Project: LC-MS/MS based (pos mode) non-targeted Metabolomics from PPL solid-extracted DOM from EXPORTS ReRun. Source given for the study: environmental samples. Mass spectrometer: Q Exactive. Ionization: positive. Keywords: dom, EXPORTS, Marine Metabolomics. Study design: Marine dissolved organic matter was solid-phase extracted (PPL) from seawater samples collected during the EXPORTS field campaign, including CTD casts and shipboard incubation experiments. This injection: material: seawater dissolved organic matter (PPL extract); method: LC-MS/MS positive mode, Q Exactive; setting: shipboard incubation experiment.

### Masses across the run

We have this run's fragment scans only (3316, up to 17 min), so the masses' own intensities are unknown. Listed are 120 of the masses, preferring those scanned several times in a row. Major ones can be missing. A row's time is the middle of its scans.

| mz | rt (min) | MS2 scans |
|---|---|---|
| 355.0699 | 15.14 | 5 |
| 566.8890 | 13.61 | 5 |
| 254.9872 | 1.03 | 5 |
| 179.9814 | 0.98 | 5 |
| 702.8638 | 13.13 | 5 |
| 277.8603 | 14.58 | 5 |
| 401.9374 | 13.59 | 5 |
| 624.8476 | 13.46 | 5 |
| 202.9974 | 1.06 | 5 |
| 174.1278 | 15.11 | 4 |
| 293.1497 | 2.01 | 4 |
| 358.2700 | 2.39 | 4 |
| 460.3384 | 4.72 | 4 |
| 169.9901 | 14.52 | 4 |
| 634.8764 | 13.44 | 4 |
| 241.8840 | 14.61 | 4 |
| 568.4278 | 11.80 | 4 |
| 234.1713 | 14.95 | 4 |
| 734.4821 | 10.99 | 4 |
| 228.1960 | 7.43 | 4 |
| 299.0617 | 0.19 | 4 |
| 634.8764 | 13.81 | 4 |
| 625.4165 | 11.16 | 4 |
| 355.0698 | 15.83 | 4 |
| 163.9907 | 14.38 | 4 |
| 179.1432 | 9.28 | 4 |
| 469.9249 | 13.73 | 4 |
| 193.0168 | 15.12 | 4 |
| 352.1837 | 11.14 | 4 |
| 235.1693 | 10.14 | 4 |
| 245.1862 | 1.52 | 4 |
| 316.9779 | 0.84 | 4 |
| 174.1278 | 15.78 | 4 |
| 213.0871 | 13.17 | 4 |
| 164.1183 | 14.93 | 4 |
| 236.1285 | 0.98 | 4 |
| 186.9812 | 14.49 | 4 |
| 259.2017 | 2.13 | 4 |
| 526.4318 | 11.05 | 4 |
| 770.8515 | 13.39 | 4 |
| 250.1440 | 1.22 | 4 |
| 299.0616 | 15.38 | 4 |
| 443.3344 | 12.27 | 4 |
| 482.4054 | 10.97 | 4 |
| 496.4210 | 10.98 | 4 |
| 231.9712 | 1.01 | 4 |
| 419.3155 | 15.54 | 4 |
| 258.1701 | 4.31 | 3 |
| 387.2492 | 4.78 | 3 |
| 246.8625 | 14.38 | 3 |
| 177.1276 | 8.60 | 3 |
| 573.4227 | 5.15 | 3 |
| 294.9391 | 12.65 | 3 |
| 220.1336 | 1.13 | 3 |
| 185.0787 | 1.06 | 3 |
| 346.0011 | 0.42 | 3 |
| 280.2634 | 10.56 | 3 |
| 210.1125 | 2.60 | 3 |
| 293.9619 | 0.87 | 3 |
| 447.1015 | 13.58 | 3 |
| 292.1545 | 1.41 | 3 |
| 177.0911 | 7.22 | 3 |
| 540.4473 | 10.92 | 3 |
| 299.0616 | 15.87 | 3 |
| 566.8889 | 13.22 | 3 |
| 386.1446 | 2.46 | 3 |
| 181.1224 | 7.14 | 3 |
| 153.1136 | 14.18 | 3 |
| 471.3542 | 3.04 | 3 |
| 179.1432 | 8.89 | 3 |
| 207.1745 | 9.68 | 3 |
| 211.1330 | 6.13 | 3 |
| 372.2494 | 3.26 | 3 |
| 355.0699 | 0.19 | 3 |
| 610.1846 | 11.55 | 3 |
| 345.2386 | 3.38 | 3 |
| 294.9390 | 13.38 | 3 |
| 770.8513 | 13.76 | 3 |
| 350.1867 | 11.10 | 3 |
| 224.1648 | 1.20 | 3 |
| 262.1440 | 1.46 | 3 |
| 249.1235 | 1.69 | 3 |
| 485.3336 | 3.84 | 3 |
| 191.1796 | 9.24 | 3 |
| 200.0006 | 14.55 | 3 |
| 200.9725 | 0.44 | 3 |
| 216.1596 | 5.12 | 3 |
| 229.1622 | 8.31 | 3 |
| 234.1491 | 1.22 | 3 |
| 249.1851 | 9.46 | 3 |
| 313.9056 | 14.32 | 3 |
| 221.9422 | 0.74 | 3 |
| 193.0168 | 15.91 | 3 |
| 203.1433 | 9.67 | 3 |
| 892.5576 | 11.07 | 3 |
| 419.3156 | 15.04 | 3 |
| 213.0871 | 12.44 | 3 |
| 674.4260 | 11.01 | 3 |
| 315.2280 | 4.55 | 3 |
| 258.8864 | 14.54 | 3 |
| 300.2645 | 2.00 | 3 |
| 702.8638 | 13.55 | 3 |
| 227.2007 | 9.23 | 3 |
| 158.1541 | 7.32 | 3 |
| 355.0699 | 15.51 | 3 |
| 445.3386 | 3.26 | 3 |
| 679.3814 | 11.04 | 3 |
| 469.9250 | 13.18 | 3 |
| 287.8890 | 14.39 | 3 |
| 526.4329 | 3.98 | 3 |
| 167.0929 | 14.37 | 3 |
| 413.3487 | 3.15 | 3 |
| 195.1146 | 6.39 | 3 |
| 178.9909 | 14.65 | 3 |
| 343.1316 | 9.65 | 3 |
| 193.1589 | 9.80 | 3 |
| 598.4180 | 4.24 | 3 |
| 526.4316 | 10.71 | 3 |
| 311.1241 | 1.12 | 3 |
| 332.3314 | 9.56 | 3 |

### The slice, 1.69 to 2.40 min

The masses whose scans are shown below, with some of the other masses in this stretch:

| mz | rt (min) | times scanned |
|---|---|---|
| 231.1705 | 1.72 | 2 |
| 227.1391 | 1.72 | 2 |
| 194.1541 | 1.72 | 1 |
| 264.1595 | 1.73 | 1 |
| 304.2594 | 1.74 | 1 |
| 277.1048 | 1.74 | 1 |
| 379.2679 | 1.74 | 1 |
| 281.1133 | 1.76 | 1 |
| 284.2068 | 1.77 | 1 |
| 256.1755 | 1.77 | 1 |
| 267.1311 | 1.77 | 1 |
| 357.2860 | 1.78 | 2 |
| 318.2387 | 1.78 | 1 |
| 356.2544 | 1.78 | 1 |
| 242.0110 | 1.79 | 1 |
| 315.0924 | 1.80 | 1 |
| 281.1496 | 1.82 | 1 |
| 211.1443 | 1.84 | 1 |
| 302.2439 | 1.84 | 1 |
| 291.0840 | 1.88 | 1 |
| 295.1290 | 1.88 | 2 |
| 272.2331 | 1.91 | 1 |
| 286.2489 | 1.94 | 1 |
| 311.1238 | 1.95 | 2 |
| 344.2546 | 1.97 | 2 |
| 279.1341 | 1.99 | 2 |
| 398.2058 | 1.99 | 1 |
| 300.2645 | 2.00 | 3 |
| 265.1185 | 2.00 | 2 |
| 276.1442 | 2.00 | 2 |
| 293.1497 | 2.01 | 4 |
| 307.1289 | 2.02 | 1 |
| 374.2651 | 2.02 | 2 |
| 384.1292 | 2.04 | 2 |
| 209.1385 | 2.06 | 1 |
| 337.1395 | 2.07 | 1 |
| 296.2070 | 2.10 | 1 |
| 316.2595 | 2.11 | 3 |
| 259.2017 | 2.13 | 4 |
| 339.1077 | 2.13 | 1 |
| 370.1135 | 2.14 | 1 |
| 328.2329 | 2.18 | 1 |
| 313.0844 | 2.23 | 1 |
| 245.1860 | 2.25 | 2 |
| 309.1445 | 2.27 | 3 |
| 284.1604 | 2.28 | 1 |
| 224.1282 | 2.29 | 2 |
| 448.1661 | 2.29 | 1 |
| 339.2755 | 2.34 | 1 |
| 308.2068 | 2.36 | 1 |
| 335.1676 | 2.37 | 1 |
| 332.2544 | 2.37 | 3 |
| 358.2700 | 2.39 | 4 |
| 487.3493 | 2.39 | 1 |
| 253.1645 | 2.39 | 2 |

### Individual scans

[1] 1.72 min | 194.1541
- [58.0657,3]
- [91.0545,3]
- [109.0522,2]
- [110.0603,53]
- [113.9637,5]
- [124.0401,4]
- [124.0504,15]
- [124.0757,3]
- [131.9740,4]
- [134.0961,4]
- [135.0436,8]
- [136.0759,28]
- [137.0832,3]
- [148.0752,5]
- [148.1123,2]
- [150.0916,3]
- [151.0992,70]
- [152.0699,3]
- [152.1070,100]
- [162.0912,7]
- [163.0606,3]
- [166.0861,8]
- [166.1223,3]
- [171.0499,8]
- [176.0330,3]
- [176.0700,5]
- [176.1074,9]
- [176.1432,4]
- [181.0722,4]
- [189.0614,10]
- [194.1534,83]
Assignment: C12H20NO+; most likely C12H19NO as [M+H]+. No structure assigned. Confidence 0.82.
Assigned peaks: m/z 110.0603 C6H8NO+; m/z 136.0759 C8H10NO+; m/z 151.0992 C9H13NO+•; m/z 152.1070 C9H14NO+; m/z 194.1534 precursor

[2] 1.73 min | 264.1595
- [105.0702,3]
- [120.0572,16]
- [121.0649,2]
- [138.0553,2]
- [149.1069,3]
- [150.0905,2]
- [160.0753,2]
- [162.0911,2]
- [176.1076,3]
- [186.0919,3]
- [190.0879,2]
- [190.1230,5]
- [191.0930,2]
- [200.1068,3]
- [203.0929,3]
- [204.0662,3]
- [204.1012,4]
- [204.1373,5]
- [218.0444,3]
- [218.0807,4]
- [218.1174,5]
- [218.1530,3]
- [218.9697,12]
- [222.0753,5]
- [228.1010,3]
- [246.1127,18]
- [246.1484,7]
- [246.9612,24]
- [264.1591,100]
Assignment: C15H22NO3+; most likely C15H21NO3 as [M+H]+. No structure assigned.

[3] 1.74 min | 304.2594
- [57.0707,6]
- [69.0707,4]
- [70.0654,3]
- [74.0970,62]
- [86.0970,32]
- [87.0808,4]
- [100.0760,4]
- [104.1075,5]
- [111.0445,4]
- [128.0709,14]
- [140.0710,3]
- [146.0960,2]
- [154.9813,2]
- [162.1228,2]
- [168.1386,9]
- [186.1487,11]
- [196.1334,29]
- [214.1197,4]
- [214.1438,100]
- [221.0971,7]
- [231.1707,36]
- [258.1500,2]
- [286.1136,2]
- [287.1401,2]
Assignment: Tentative composition C15H34N3O3+. A better scan would help confirm this. Confidence 0.84.
Assigned peaks: m/z 57.0707 C4H9+; m/z 69.0707 C5H9+; m/z 74.0970 C4H12N+; m/z 86.0970 C5H12N+; m/z 100.0760 C5H10NO+; m/z 104.1075 C5H14NO+; m/z 111.0445 C6H7O2+; m/z 128.0709 C6H10NO2+; m/z 186.1487 C10H20NO2+; m/z 231.1707 C11H23N2O3+

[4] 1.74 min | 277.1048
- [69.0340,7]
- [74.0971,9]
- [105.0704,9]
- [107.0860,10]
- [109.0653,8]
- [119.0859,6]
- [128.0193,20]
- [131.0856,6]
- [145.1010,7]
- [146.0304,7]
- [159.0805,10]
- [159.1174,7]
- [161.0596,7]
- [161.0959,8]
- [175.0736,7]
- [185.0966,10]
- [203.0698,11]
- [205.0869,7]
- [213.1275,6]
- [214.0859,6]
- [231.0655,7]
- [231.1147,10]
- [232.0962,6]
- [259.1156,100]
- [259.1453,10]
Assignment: Ion formula C10H22KO6+; adduct and structure open. This ion alone may not settle the call.

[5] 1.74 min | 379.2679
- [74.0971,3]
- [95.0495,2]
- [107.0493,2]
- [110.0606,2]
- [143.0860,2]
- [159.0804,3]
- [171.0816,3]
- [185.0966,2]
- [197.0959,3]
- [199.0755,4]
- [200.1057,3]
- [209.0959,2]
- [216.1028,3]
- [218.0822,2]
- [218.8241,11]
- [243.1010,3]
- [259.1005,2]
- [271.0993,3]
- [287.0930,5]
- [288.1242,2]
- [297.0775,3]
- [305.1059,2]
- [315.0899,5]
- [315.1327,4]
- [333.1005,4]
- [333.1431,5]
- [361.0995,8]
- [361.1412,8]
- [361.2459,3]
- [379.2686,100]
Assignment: Ion formula C18H36N4NaO3+; adduct and structure open. This ion alone may not settle the call.

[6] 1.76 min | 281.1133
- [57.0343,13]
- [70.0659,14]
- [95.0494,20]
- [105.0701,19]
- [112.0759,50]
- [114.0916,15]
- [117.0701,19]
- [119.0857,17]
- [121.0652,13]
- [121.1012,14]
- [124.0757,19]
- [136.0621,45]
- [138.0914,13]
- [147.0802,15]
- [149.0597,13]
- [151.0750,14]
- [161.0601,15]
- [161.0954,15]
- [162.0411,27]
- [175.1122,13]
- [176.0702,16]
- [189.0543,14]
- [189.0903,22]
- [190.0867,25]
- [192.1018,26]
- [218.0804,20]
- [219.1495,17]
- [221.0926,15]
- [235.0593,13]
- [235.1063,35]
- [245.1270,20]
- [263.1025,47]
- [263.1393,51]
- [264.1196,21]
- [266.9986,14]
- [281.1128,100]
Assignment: Tentative composition C13H17N2O5+. Confidence 0.56.
Assigned peaks: m/z 57.0343 C3H5O+; m/z 70.0659 C4H8N+; m/z 95.0494 C6H7O+; m/z 105.0701 C8H9+; m/z 112.0759 C6H10NO+; m/z 114.0916 C6H12NO+; m/z 117.0701 C9H9+; m/z 119.0857 C9H11+; m/z 121.0652 C8H9O+; m/z 121.1012 C9H13+; m/z 124.0757 C7H10NO+; m/z 138.0914 C8H12NO+; m/z 147.0802 C10H11O+; m/z 149.0597 C9H9O2+; m/z 151.0750 C9H11O2+; m/z 161.0601 C10H9O2+; m/z 162.0411 C5H8NO5+; m/z 175.1122 C12H15O+; m/z 176.0702 C10H10NO2+; m/z 189.0543 C11H9O3+; m/z 190.0867 C11H12NO2+; m/z 192.1018 C11H14NO2+; m/z 221.0926 C11H13N2O3+; m/z 281.1128 precursor

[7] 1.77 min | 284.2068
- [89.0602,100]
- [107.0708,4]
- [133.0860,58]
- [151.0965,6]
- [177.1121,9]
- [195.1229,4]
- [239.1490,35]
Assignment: [M+NH4]+ of C12H26O6; best candidate, uncertain: 3,6,9,12,15-Pentaoxaheptadecan-1-ol, CCOCCOCCOCCOCCOCCO. Confidence 0.55. Likely class: Organooxygen compounds.
Structure candidates for C12H26O6 [M+NH4]+, most likely first: 3,6,9,12,15-Pentaoxaheptadecan-1-ol, CCOCCOCCOCCOCCOCCO (0.55); other (0.45)
Assigned peaks: m/z 89.0602 C4H9O2+; m/z 133.0860 C6H13O3+; m/z 151.0965 C6H15O4+; m/z 195.1229 C8H19O5+; m/z 239.1490 C10H23O6+

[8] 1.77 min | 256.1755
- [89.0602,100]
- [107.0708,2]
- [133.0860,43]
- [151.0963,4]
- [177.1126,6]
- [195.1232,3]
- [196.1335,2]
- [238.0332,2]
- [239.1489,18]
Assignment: Best structure, with high confidence: pentaethylene glycol, OCCOCCOCCOCCOCCO (C10H22O6, [M+NH4]+). Confidence 0.91. Likely class: Organooxygen compounds.
Structure candidates for C10H22O6 [M+NH4]+, most likely first: pentaethylene glycol, OCCOCCOCCOCCOCCO (0.91); other (0.09)
Assigned peaks: m/z 89.0602 C4H9O2+ from *CCOCCO; m/z 133.0860 C6H13O3+ from *CCOCCOCCO; m/z 177.1126 C8H17O4+ from *CCOCCOCCOCCO; m/z 239.1489 C10H23O6+

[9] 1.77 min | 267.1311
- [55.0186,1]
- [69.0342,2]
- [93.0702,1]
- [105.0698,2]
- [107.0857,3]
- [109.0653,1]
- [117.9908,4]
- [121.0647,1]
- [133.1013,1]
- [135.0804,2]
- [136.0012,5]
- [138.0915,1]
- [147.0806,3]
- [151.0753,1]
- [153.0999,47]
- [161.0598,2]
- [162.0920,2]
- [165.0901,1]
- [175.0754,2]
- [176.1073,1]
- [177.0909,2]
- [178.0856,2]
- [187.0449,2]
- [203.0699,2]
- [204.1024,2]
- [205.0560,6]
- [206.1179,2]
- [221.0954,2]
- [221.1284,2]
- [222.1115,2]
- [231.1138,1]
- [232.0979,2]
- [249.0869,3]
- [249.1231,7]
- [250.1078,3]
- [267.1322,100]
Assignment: Tentative composition C11H20N2NaO4+. Confidence 0.70.
Assigned peaks: m/z 105.0698 C8H9+; m/z 107.0857 C8H11+; m/z 135.0804 C9H11O+; m/z 136.0012 C4H3NNaO3+; m/z 147.0806 C10H11O+; m/z 153.0999 C6H14N2NaO+; m/z 175.0754 C11H11O2+; m/z 267.1322 precursor

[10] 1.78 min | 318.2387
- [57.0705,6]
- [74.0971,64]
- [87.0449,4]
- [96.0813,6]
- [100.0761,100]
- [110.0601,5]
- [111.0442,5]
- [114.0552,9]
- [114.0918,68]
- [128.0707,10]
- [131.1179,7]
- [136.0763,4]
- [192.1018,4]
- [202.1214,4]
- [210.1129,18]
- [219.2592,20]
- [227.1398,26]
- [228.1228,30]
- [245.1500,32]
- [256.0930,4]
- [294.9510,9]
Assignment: C15H32N3O4+; most likely C15H28N2O4 as [M+NH4]+. No structure assigned. A better scan would help confirm this. Confidence 0.81.
Assigned peaks: m/z 57.0705 C4H9+; m/z 74.0971 C4H12N+; m/z 96.0813 C6H10N+; m/z 100.0761 C5H10NO+; m/z 110.0601 C6H8NO+; m/z 111.0442 C6H7O2+; m/z 114.0552 C5H8NO2+; m/z 114.0918 C6H12NO+; m/z 128.0707 C6H10NO2+; m/z 131.1179 C6H15N2O+; m/z 136.0763 C8H10NO+; m/z 245.1500 C11H21N2O4+

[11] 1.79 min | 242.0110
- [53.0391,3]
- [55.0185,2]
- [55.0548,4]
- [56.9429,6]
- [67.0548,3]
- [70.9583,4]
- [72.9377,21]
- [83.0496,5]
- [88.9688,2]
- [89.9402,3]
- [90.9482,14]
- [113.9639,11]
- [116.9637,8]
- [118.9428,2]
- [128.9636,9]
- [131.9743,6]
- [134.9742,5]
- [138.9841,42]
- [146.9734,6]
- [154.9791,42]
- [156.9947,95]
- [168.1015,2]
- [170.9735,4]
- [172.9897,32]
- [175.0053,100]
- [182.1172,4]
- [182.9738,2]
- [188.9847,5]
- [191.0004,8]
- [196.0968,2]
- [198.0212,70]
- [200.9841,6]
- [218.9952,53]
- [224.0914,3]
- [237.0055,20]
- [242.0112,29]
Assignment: Probably not a sample metabolite as such: iron adduct ion, FeC8H12NO4+. Confidence 0.91.

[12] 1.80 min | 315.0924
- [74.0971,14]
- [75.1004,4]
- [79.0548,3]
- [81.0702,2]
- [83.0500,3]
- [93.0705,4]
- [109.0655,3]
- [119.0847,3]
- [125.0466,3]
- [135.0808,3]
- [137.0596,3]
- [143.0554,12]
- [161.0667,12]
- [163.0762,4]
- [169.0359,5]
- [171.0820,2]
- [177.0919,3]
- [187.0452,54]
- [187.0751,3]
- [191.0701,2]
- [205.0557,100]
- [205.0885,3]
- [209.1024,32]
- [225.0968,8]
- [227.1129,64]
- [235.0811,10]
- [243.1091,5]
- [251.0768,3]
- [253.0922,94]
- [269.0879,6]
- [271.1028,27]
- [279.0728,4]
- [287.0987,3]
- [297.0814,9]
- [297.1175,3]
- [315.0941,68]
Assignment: Mass differences fit CO2 to 271.1028. Small ions: 74.0971 C4H12N+.

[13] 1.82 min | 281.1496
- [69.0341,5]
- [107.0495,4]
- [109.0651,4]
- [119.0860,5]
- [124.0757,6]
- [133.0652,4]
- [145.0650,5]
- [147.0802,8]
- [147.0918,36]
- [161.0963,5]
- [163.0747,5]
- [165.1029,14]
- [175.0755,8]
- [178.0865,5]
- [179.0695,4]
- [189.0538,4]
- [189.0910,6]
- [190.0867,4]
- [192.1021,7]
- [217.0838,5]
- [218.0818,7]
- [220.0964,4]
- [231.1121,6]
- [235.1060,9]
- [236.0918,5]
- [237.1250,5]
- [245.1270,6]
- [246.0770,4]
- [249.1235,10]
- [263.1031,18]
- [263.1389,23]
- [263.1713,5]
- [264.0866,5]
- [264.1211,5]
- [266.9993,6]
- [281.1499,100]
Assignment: C14H21N2O4+; most likely C14H20N2O4 as [M+H]+. No structure assigned. A better scan would help confirm this. Confidence 0.75.
Assigned peaks: m/z 69.0341 C4H5O+; m/z 107.0495 C7H7O+; m/z 109.0651 C7H9O+; m/z 119.0860 C9H11+; m/z 124.0757 C7H10NO+; m/z 133.0652 C9H9O+; m/z 145.0650 C10H9O+; m/z 147.0802 C10H11O+; m/z 147.0918 C9H11N2+; m/z 161.0963 C11H13O+; m/z 165.1029 C9H13N2O+; m/z 175.0755 C11H11O2+; m/z 178.0865 C10H12NO2+; m/z 189.0910 C12H13O2+; m/z 190.0867 C11H12NO2+; m/z 192.1021 C11H14NO2+; m/z 218.0818 C12H12NO3+; m/z 236.0918 C12H14NO4+; m/z 237.1250 C12H17N2O3+; m/z 249.1235 C13H17N2O3+; m/z 263.1389 C14H19N2O3+; m/z 281.1499 precursor

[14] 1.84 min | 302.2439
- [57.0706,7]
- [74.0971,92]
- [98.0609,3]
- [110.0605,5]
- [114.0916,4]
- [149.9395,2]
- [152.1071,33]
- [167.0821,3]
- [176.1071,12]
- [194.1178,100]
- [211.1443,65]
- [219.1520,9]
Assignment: Tentative composition C15H32N3O3+. This ion alone may not settle the call.

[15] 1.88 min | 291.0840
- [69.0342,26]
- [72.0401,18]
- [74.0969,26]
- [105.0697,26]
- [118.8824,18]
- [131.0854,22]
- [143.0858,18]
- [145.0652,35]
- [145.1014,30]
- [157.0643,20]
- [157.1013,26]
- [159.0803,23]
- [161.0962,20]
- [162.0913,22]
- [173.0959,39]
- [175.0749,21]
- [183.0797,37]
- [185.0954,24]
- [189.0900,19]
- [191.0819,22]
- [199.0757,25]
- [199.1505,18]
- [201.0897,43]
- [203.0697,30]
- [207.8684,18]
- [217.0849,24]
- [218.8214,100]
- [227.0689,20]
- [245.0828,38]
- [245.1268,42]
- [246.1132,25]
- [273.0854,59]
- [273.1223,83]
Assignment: Ion formula C13H16NaO6+; adduct and structure open. This ion alone may not settle the call.

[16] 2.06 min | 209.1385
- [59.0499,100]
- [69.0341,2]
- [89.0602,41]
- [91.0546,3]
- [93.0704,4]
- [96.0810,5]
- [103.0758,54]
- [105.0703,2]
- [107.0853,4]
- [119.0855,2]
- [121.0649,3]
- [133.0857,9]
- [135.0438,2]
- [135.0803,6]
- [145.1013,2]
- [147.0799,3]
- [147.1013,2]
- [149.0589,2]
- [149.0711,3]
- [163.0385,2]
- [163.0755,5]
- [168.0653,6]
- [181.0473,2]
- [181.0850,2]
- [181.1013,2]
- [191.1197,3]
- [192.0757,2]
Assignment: Likely COCCOCCOCCOCCO (C9H20O5, [M+H]+). Confidence 0.80. Likely class: Organooxygen compounds.
Structure candidates for C9H20O5 [M+H]+, most likely first: COCCOCCOCCOCCO (0.80); other (0.20)
Assigned peaks: m/z 59.0499 C3H7O+; m/z 89.0602 C4H9O2+; m/z 103.0758 C5H11O2+ from *CCOCCOC; m/z 133.0857 C6H13O3+

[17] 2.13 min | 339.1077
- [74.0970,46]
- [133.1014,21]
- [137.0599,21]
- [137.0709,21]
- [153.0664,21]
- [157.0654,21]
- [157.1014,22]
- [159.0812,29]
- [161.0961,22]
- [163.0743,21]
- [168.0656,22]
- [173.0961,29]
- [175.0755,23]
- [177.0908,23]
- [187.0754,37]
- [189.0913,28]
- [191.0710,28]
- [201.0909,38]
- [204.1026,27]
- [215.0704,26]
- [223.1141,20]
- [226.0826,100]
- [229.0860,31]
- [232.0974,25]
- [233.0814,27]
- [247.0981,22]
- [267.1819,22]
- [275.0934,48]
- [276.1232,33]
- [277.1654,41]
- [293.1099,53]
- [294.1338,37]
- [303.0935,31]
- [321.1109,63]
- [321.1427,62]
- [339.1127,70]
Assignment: Tentative composition C16H19O8+.

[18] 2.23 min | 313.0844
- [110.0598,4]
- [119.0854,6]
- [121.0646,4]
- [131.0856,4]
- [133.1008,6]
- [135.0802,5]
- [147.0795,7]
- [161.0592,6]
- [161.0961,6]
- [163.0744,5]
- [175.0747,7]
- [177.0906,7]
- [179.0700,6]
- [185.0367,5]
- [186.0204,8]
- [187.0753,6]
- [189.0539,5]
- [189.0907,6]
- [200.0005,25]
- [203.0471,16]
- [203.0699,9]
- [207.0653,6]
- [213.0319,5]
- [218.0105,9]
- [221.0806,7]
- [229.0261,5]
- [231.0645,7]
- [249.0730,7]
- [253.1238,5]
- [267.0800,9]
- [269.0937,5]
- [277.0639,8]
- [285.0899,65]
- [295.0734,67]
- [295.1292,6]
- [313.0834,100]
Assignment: Mass differences fit H2O to 295.0734, CO to 285.0899, 2 H2O to 277.0639, CH2O2 to 267.0800. Small ions: 131.0856 C10H11+.

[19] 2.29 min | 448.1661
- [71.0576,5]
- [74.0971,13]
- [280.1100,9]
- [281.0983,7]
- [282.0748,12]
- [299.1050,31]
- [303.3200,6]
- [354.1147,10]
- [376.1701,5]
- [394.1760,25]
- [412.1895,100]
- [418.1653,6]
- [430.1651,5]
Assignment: Mass differences fit HCl to 412.1895. Small ions: 74.0971 C4H12N+.

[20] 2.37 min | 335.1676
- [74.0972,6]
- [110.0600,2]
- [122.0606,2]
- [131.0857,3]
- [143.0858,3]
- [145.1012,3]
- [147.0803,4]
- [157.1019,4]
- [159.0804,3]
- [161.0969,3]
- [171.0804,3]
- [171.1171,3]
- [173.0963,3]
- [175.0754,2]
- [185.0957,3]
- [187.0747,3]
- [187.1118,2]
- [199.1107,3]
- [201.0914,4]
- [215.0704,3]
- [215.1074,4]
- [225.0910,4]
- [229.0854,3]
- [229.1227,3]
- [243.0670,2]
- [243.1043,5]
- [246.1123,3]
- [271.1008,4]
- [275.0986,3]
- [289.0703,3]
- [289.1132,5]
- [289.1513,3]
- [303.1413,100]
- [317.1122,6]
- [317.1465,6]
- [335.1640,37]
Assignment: Mass differences fit CH4O to 303.1413. Small ions: 74.0972 C4H12N+.

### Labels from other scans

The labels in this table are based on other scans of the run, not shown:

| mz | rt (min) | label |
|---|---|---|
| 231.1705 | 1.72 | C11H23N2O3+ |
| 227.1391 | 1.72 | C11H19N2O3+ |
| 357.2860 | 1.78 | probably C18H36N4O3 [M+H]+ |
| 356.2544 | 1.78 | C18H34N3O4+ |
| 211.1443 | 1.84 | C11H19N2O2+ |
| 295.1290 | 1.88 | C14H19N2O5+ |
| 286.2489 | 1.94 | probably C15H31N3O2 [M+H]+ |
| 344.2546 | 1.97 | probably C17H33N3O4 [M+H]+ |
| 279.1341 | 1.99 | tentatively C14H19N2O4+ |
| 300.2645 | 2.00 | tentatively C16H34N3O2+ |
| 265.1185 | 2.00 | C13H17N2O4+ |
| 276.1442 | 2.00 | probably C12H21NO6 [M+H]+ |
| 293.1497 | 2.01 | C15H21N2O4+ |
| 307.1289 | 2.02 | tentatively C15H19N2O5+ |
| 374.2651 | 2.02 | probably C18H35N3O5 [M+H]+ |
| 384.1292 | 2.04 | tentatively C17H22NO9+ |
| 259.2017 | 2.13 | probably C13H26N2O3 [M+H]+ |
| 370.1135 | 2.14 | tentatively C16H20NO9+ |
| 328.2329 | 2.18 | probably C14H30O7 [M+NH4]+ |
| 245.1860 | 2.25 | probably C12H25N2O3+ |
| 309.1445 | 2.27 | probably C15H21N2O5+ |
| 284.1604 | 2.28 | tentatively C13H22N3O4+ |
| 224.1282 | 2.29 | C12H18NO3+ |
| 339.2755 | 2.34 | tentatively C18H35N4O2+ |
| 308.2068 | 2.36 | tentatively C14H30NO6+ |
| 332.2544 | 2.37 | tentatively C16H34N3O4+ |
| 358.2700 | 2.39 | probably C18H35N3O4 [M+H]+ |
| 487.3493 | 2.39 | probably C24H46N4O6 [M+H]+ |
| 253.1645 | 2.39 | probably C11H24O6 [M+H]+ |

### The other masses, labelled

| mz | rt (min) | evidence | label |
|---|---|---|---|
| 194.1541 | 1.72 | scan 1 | probably C12H19NO [M+H]+ |
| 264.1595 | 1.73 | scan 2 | probably C15H21NO3 [M+H]+ |
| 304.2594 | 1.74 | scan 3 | tentatively C15H34N3O3+ |
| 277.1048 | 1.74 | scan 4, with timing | probably [M+K]+ of the molecule that gives 256.1755 (pentaethylene glycol), usually a lab contaminant |
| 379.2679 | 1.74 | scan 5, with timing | probably [M+Na]+ of the molecule that gives 357.2860 (C18H36N4O3) |
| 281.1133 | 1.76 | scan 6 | tentatively C13H17N2O5+ |
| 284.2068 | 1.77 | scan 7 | tentatively 3,6,9,12,15-Pentaoxaheptadecan-1-ol, C12H26O6 [M+NH4]+, usually a lab contaminant |
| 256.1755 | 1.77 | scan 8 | pentaethylene glycol, C10H22O6 [M+NH4]+, usually a lab contaminant |
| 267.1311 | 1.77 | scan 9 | tentatively C11H20N2NaO4+ |
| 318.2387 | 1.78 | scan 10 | probably C15H28N2O4 [M+NH4]+ |
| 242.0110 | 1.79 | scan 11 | probably an iron adduct ion |
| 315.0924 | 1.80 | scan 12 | no label |
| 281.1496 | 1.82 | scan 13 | probably C14H20N2O4 [M+H]+ |
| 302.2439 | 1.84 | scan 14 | tentatively C15H32N3O3+ |
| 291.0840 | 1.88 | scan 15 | probably C13H16NaO6+ |
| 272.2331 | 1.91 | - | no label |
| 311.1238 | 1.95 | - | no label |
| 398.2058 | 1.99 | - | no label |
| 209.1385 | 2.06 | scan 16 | likely COCCOCCOCCOCCO, C9H20O5 [M+H]+, usually a lab contaminant |
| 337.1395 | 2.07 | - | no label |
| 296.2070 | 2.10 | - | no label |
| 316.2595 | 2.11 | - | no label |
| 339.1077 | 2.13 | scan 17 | tentatively C16H19O8+ |
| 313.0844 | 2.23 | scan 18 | no label |
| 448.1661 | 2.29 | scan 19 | no label |
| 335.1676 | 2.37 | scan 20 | no label |

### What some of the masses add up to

- At 1.77 min, 2 masses probably come from one molecule, pentaethylene glycol (C10H22O6), usually a lab contaminant: 256.1755 [M+NH4]+ and 277.1048 [M+K]+.
- At 1.78 min, 2 masses probably come from one molecule, C18H36N4O3: 357.2860 [M+H]+ and 379.2679 [M+Na]+.